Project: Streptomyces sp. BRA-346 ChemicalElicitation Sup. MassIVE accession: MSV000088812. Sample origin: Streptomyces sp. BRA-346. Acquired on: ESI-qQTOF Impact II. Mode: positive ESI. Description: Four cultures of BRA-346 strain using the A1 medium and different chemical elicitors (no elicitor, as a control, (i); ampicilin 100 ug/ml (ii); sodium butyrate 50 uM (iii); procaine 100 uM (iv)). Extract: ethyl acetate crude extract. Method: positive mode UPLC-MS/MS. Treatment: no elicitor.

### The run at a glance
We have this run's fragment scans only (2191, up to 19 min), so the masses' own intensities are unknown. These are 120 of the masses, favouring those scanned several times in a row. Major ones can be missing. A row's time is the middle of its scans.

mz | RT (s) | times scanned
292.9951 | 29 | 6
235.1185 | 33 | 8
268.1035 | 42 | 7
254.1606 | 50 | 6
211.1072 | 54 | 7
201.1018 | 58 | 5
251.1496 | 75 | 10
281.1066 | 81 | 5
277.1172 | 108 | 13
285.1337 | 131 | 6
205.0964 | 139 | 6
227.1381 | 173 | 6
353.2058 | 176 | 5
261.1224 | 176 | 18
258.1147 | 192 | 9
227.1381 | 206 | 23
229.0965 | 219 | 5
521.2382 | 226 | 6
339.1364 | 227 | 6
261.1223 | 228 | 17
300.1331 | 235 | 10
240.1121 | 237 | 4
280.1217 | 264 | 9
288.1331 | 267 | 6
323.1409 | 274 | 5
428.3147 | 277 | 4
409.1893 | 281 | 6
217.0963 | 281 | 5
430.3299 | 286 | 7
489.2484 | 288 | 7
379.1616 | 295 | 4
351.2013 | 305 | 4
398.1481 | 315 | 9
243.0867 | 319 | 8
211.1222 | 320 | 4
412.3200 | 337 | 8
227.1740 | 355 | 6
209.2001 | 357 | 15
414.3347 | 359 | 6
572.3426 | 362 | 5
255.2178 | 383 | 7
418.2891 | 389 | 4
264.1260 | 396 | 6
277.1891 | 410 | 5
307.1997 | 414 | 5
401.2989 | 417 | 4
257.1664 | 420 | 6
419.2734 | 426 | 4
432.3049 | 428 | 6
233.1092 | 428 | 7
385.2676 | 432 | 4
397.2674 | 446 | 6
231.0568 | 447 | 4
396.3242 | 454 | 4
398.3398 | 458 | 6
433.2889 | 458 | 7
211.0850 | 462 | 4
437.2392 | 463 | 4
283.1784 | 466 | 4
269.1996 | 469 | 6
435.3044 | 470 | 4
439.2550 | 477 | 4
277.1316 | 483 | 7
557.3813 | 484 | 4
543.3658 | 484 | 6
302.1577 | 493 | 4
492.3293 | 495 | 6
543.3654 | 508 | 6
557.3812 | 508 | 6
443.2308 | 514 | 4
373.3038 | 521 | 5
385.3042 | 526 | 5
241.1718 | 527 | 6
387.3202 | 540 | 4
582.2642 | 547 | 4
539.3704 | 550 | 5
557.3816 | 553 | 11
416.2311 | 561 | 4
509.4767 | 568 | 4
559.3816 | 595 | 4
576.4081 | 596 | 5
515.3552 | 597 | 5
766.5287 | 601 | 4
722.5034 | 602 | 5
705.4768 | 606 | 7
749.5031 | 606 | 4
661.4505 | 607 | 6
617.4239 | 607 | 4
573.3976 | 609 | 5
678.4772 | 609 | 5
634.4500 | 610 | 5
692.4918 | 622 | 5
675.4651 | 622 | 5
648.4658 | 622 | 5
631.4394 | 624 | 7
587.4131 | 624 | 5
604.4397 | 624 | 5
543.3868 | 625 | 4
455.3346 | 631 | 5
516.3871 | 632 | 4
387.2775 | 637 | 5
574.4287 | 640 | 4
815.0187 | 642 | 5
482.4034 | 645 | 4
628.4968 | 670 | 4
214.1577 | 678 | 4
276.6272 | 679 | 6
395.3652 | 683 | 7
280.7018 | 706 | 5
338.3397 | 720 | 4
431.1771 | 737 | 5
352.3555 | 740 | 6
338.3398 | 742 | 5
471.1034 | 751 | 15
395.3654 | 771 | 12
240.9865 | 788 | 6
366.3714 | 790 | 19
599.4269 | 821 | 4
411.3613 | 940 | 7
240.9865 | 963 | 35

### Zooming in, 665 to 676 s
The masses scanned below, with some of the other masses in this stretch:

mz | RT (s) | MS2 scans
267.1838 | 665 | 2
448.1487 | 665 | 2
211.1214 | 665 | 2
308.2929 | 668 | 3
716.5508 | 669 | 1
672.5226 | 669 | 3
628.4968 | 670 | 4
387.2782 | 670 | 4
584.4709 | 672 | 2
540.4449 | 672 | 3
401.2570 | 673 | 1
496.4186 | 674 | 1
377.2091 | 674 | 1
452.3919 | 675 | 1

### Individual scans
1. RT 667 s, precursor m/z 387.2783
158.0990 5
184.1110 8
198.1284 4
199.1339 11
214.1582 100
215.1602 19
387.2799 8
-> Tentatively CC1=CC(C)(C)Nc2ccc(C(C)(C)c3ccc4c(c3)C(C)=CC(C)(C)N4)cc21 or a related isomer (C27H34N2, [M+H]+).
Peaks: 184.1110 C13H14N+; 199.1339 C14H17N+•; 214.1582 C15H20N+ loss of C12H15N; 387.2799 C27H35N2+ precursor
Chance of each structure for C27H34N2 [M+H]+: CC1=CC(C)(C)Nc2ccc(C(C)(C)c3ccc4c(c3)C(C)=CC(C)(C)N4)cc21, p=36%; CC1=CC(C)(C)Nc2cc(C(C)(C)c3ccc4c(c3)NC(C)(C)C=C4C)ccc21, p=7%; something else, p=57%

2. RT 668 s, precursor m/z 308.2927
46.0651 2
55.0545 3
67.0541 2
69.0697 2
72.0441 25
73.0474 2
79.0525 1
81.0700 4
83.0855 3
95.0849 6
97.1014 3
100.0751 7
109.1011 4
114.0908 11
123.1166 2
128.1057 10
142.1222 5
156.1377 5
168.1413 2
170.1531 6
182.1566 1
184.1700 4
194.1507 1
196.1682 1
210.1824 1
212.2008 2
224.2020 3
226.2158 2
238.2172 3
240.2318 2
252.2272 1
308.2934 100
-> The ion is C20H38NO+. Class: Fatty Acyls.
Peaks: 46.0651 C2H8N+; 55.0545 C4H7+; 67.0541 C5H7+; 69.0697 C5H9+; 72.0441 C3H6NO+; 81.0700 C6H9+; 83.0855 C6H11+; 95.0849 C7H11+; 97.1014 C7H13+; 100.0751 C5H10NO+; 109.1011 C8H13+ loss of C12H25NO; 114.0908 C6H12NO+ loss of C14H26; 123.1166 C9H15+ loss of C11H23NO; 128.1057 C7H14NO+ loss of C13H24; 142.1222 C8H16NO+ loss of C12H22; 156.1377 C9H18NO+ loss of C11H20; 170.1531 C10H20NO+ loss of C10H18; 196.1682 C12H22NO+ loss of C8H16; 212.2008 C13H26NO+ loss of C7H12; 226.2158 C14H28NO+ loss of C6H10; 240.2318 C15H30NO+ loss of C5H8; 308.2934 C20H38NO+ precursor

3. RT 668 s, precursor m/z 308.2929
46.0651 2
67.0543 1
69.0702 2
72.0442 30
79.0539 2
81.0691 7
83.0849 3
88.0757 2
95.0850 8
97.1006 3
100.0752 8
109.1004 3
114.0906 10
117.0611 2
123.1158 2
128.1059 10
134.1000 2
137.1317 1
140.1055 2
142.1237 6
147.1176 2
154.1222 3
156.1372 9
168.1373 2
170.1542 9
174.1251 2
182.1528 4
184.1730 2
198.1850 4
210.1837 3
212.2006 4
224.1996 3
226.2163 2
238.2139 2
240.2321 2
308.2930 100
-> A weak lead: FA 18:2 amide of dimethylamine, C20H37NO, [M+H]+.
Peaks: 46.0651 C2H8N+; 67.0543 C5H7+; 69.0702 C5H9+; 72.0442 C3H6NO+; 79.0539 C6H7+; 81.0691 C6H9+; 83.0849 C6H11+; 88.0757 C4H10NO+; 95.0850 C7H11+; 97.1006 C7H13+; 100.0752 C5H10NO+; 109.1004 C8H13+ loss of C12H25NO; 114.0906 C6H12NO+ loss of C14H26; 123.1158 C9H15+ loss of C11H23NO; 128.1059 C7H14NO+ loss of C13H24; 137.1317 C10H17+ loss of C10H21NO; 140.1055 C8H14NO+ loss of C12H24; 154.1222 C9H16NO+ loss of C11H22; 156.1372 C9H18NO+ loss of C11H20; 168.1373 C10H18NO+ loss of C10H20; 182.1528 C11H20NO+ loss of C9H18; 198.1850 C12H24NO+ loss of C8H14; 210.1837 C13H24NO+ loss of C7H14; 212.2006 C13H26NO+ loss of C7H12; 224.1996 C14H26NO+ loss of C6H12; 226.2163 C14H28NO+ loss of C6H10; 240.2321 C15H30NO+ loss of C5H8; 308.2930 C20H38NO+ precursor

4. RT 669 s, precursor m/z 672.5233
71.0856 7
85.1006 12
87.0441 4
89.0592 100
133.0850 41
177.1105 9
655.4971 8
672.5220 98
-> Tentatively CCCCCCCCCCCCCCOCCOCCOCCOCCOCCOCCOCCOCCOCCOCCO or a related isomer (C34H70O11, [M+NH4]+). Class: Organooxygen compounds.
Peaks: 71.0856 C5H11+; 85.1006 C6H13+; 87.0441 C4H7O2+; 89.0592 C4H9O2+; 133.0850 C6H13O3+; 177.1105 C8H17O4+; 655.4971 C34H71O11+ loss of NH3; 672.5220 C34H74NO11+ precursor

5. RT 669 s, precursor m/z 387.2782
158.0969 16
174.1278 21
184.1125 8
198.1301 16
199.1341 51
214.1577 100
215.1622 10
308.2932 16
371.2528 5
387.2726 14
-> Tentatively CC1=CC(C)(C)Nc2ccc(C(C)(C)c3ccc4c(c3)C(C)=CC(C)(C)N4)cc21 or a related isomer (C27H34N2, [M+H]+).
Peaks: 174.1278 C12H16N+; 199.1341 C14H17N+•; 214.1577 C15H20N+ loss of C12H15N
Chance of each structure for C27H34N2 [M+H]+: CC1=CC(C)(C)Nc2ccc(C(C)(C)c3ccc4c(c3)C(C)=CC(C)(C)N4)cc21, p=35%; CC1=CC(C)(C)Nc2cc(C(C)(C)c3ccc4c(c3)NC(C)(C)C=C4C)ccc21, p=7%; something else, p=58%

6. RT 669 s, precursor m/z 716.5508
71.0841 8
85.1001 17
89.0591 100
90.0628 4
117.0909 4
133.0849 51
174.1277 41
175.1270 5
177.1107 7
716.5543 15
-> The ion is C36H78NO12+. Class: Organooxygen compounds.
Peaks: 85.1001 C6H13+; 89.0591 C4H9O2+; 117.0909 C6H13O2+; 133.0849 C6H13O3+; 174.1277 C12H16N+; 177.1107 C8H17O4+; 716.5543 C36H78NO12+ precursor

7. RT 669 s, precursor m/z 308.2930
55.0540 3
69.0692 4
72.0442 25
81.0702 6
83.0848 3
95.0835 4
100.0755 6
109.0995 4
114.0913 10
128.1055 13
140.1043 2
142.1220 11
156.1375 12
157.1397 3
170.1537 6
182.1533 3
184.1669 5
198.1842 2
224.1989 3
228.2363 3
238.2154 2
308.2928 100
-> A weak lead: FA 18:2 amide of dimethylamine, C20H37NO, [M+H]+.
Peaks: 55.0540 C4H7+; 69.0692 C5H9+; 72.0442 C3H6NO+; 81.0702 C6H9+; 83.0848 C6H11+; 100.0755 C5H10NO+; 114.0913 C6H12NO+ loss of C14H26; 128.1055 C7H14NO+ loss of C13H24; 142.1220 C8H16NO+ loss of C12H22; 156.1375 C9H18NO+ loss of C11H20; 170.1537 C10H20NO+ loss of C10H18; 182.1533 C11H20NO+ loss of C9H18; 198.1842 C12H24NO+ loss of C8H14; 224.1989 C14H26NO+ loss of C6H12; 238.2154 C15H28NO+ loss of C5H10; 308.2928 C20H38NO+ precursor

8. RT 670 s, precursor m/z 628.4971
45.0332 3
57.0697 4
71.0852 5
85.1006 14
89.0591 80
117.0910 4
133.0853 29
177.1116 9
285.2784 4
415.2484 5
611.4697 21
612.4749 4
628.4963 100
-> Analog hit: Polidocanol | CCCCCCCCCCCCOCCOCCOCCOCCOCCOCCOCCOCCOCCO | [M+NH4]+ | delta +28.0313 | +C2H4. That gives C32H66O10 ([M+NH4]+). Probably C2H4 more (chain two carbons longer, or two methyls); the site is not known. The link is tentative.
Peaks: 45.0332 C2H5O+; 57.0697 C4H9+; 71.0852 C5H11+; 85.1006 C6H13+; 89.0591 C4H9O2+; 117.0910 C6H13O2+; 133.0853 C6H13O3+; 177.1116 C8H17O4+; 285.2784 C18H37O2+; 611.4697 C32H67O10+ loss of NH3; 628.4963 C32H70NO10+ precursor

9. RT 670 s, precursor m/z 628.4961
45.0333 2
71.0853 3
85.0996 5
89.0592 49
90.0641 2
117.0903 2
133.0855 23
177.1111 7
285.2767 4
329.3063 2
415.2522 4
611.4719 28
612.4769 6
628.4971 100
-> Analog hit: Polidocanol | CCCCCCCCCCCCOCCOCCOCCOCCOCCOCCOCCOCCOCCO | [M+NH4]+ | delta +28.0313 | +C2H4. Ion C32H70NO10+, neutral C32H66O10. Probably C2H4 more (chain two carbons longer, or two methyls); the site is not known. Treat the relationship as a lead only.
Peaks: 45.0333 C2H5O+; 71.0853 C5H11+; 89.0592 C4H9O2+; 117.0903 C6H13O2+; 133.0855 C6H13O3+; 177.1111 C8H17O4+; 285.2767 C18H37O2+; 415.2522 C18H39O10+; 611.4719 C32H67O10+ loss of NH3; 628.4971 C32H70NO10+ precursor

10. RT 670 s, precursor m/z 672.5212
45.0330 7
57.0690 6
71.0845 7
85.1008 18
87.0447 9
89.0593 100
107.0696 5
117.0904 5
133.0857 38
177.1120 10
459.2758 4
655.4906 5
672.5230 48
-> C34H74NO11+; most likely C34H70O11 as [M+NH4]+. No structure assigned. Class: Organooxygen compounds.
Peaks: 45.0330 C2H5O+; 57.0690 C4H9+; 71.0845 C5H11+; 85.1008 C6H13+; 89.0593 C4H9O2+; 107.0696 C4H11O3+; 117.0904 C6H13O2+; 133.0857 C6H13O3+; 177.1120 C8H17O4+; 459.2758 C20H43O11+; 672.5230 C34H74NO11+ precursor
Chance of each structure for C34H70O11 [M+NH4]+: CCCCCCCCCCCCCCOCCOCCOCCOCCOCCOCCOCCOCCOCCOCCO, p=50%; something else, p=50%

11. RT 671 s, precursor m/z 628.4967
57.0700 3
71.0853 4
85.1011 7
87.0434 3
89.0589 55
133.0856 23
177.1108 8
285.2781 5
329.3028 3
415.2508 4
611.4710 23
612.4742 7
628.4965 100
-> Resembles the [M+NH4]+ spectrum of Polidocanol (CCCCCCCCCCCCOCCOCCOCCOCCOCCOCCOCCOCCOCCO, m/z 600.4681); the precursor differs by +C2H4. That gives C32H66O10 ([M+NH4]+). Reads as C2H4 more (chain two carbons longer, or two methyls). Treat the relationship as a lead only.
Peaks: 57.0700 C4H9+; 71.0853 C5H11+; 85.1011 C6H13+; 87.0434 C4H7O2+; 89.0589 C4H9O2+; 133.0856 C6H13O3+; 177.1108 C8H17O4+; 285.2781 C18H37O2+; 329.3028 C20H41O3+; 415.2508 C18H39O10+; 611.4710 C32H67O10+ loss of NH3; 628.4965 C32H70NO10+ precursor

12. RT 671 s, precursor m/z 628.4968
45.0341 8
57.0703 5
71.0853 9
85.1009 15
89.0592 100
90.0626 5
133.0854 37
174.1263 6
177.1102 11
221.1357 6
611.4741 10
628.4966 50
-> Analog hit: Polidocanol | CCCCCCCCCCCCOCCOCCOCCOCCOCCOCCOCCOCCOCCO | [M+NH4]+ | delta +28.0313 | +C2H4. Ion C32H70NO10+, neutral C32H66O10. Suggests C2H4 more (chain two carbons longer, or two methyls). The scaffold is a hypothesis.
Peaks: 45.0341 C2H5O+; 57.0703 C4H9+; 71.0853 C5H11+; 85.1009 C6H13+; 89.0592 C4H9O2+; 133.0854 C6H13O3+; 628.4966 C32H70NO10+ precursor

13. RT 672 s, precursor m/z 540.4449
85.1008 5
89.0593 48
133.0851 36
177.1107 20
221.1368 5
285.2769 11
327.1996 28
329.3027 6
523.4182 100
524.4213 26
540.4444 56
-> C28H62NO8+; most likely C28H58O8 as [M+NH4]+. No structure assigned. Class: Organooxygen compounds.
Peaks: 85.1008 C6H13+; 285.2769 C18H37O2+; 327.1996 C14H31O8+; 523.4182 C28H59O8+ loss of NH3; 540.4444 C28H62NO8+ precursor
Chance of each structure for C28H58O8 [M+NH4]+: CCCCCCCCCCCCCCOCCOCCOCCOCCOCCOCCOCCO, p=52%; something else, p=48%

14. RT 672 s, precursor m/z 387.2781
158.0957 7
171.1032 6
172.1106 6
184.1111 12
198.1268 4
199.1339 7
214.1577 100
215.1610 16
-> Tentatively CC1=CC(C)(C)Nc2ccc(C(C)(C)c3ccc4c(c3)C(C)=CC(C)(C)N4)cc21 or a related isomer (C27H34N2, [M+H]+).
Peaks: 158.0957 C11H12N+; 172.1106 C12H14N+; 184.1111 C13H14N+; 198.1268 C14H16N+ loss of C13H19N; 214.1577 C15H20N+ loss of C12H15N
Chance of each structure for C27H34N2 [M+H]+: CC1=CC(C)(C)Nc2ccc(C(C)(C)c3ccc4c(c3)C(C)=CC(C)(C)N4)cc21, p=36%; CC1=CC(C)(C)Nc2cc(C(C)(C)c3ccc4c(c3)NC(C)(C)C=C4C)ccc21, p=7%; something else, p=57%

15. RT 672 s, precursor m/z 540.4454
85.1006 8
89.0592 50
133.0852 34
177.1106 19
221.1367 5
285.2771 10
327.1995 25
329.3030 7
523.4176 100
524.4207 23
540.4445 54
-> C28H62NO8+; most likely C28H58O8 as [M+NH4]+. No structure assigned. Class: Organooxygen compounds.
Peaks: 85.1006 C6H13+; 285.2771 C18H37O2+; 327.1995 C14H31O8+; 523.4176 C28H59O8+ loss of NH3; 540.4445 C28H62NO8+ precursor
Chance of each structure for C28H58O8 [M+NH4]+: CCCCCCCCCCCCCCOCCOCCOCCOCCOCCOCCOCCO, p=52%; something else, p=48%

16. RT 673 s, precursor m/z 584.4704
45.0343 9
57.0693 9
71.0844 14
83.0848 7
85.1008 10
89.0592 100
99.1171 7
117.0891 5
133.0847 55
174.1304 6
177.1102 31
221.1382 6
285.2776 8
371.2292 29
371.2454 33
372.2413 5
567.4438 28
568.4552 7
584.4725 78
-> Tentatively CCCCCCCCCCCCCCOCCOCCOCCOCCOCCOCCOCCOCCO or a related isomer (C30H62O9, [M+NH4]+). Class: Organooxygen compounds.
Peaks: 45.0343 C2H5O+; 57.0693 C4H9+; 71.0844 C5H11+; 83.0848 C6H11+; 85.1008 C6H13+; 89.0592 C4H9O2+; 99.1171 C7H15+; 133.0847 C6H13O3+; 221.1382 C10H21O5+; 285.2776 C18H37O2+; 567.4438 C30H63O9+ loss of NH3; 584.4725 C30H66NO9+ precursor

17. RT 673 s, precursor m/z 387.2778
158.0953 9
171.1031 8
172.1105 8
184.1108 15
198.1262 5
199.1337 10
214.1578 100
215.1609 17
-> The ion is C27H35N2+.
Peaks: 158.0953 C11H12N+; 172.1105 C12H14N+; 184.1108 C13H14N+; 198.1262 C14H16N+ loss of C13H19N; 214.1578 C15H20N+ loss of C12H15N

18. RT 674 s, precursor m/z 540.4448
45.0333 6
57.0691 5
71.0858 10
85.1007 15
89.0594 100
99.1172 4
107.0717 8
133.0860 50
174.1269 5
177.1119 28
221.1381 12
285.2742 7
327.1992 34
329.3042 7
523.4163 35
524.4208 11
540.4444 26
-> Tentatively CCCCCCCCCCCCCCOCCOCCOCCOCCOCCOCCOCCO or a related isomer (C28H58O8, [M+NH4]+). Class: Organooxygen compounds.
Peaks: 45.0333 C2H5O+; 57.0691 C4H9+; 71.0858 C5H11+; 85.1007 C6H13+; 99.1172 C7H15+; 174.1269 C12H16N+; 327.1992 C14H31O8+; 523.4163 C28H59O8+ loss of NH3; 540.4444 C28H62NO8+ precursor

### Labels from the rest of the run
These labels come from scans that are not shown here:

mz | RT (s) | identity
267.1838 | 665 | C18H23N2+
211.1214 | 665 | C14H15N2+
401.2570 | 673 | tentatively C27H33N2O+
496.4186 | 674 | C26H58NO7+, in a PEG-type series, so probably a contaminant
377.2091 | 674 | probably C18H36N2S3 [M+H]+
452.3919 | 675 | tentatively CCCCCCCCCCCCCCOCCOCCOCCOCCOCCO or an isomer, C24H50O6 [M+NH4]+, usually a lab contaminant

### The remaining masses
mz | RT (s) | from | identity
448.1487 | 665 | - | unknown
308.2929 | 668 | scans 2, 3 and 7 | tentatively FA 18:2 amide of dimethylamine, C20H37NO [M+H]+
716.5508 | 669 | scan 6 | C36H78NO12+, in a PEG-type series, so probably a contaminant
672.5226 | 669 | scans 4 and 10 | tentatively CCCCCCCCCCCCCCOCCOCCOCCOCCOCCOCCOCCOCCOCCOCCO or an isomer, C34H70O11 [M+NH4]+, usually a lab contaminant
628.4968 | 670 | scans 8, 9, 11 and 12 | probably C32H66O10 [M+NH4]+, in a PEG-type series, so probably a contaminant
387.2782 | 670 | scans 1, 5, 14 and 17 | tentatively CC1=CC(C)(C)Nc2ccc(C(C)(C)c3ccc4c(c3)C(C)=CC(C)(C)N4)cc21 or an isomer, C27H34N2 [M+H]+, usually a lab contaminant
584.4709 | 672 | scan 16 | tentatively CCCCCCCCCCCCCCOCCOCCOCCOCCOCCOCCOCCOCCO or an isomer, C30H62O9 [M+NH4]+, usually a lab contaminant
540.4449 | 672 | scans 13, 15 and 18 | tentatively CCCCCCCCCCCCCCOCCOCCOCCOCCOCCOCCOCCO or an isomer, C28H58O8 [M+NH4]+, usually a lab contaminant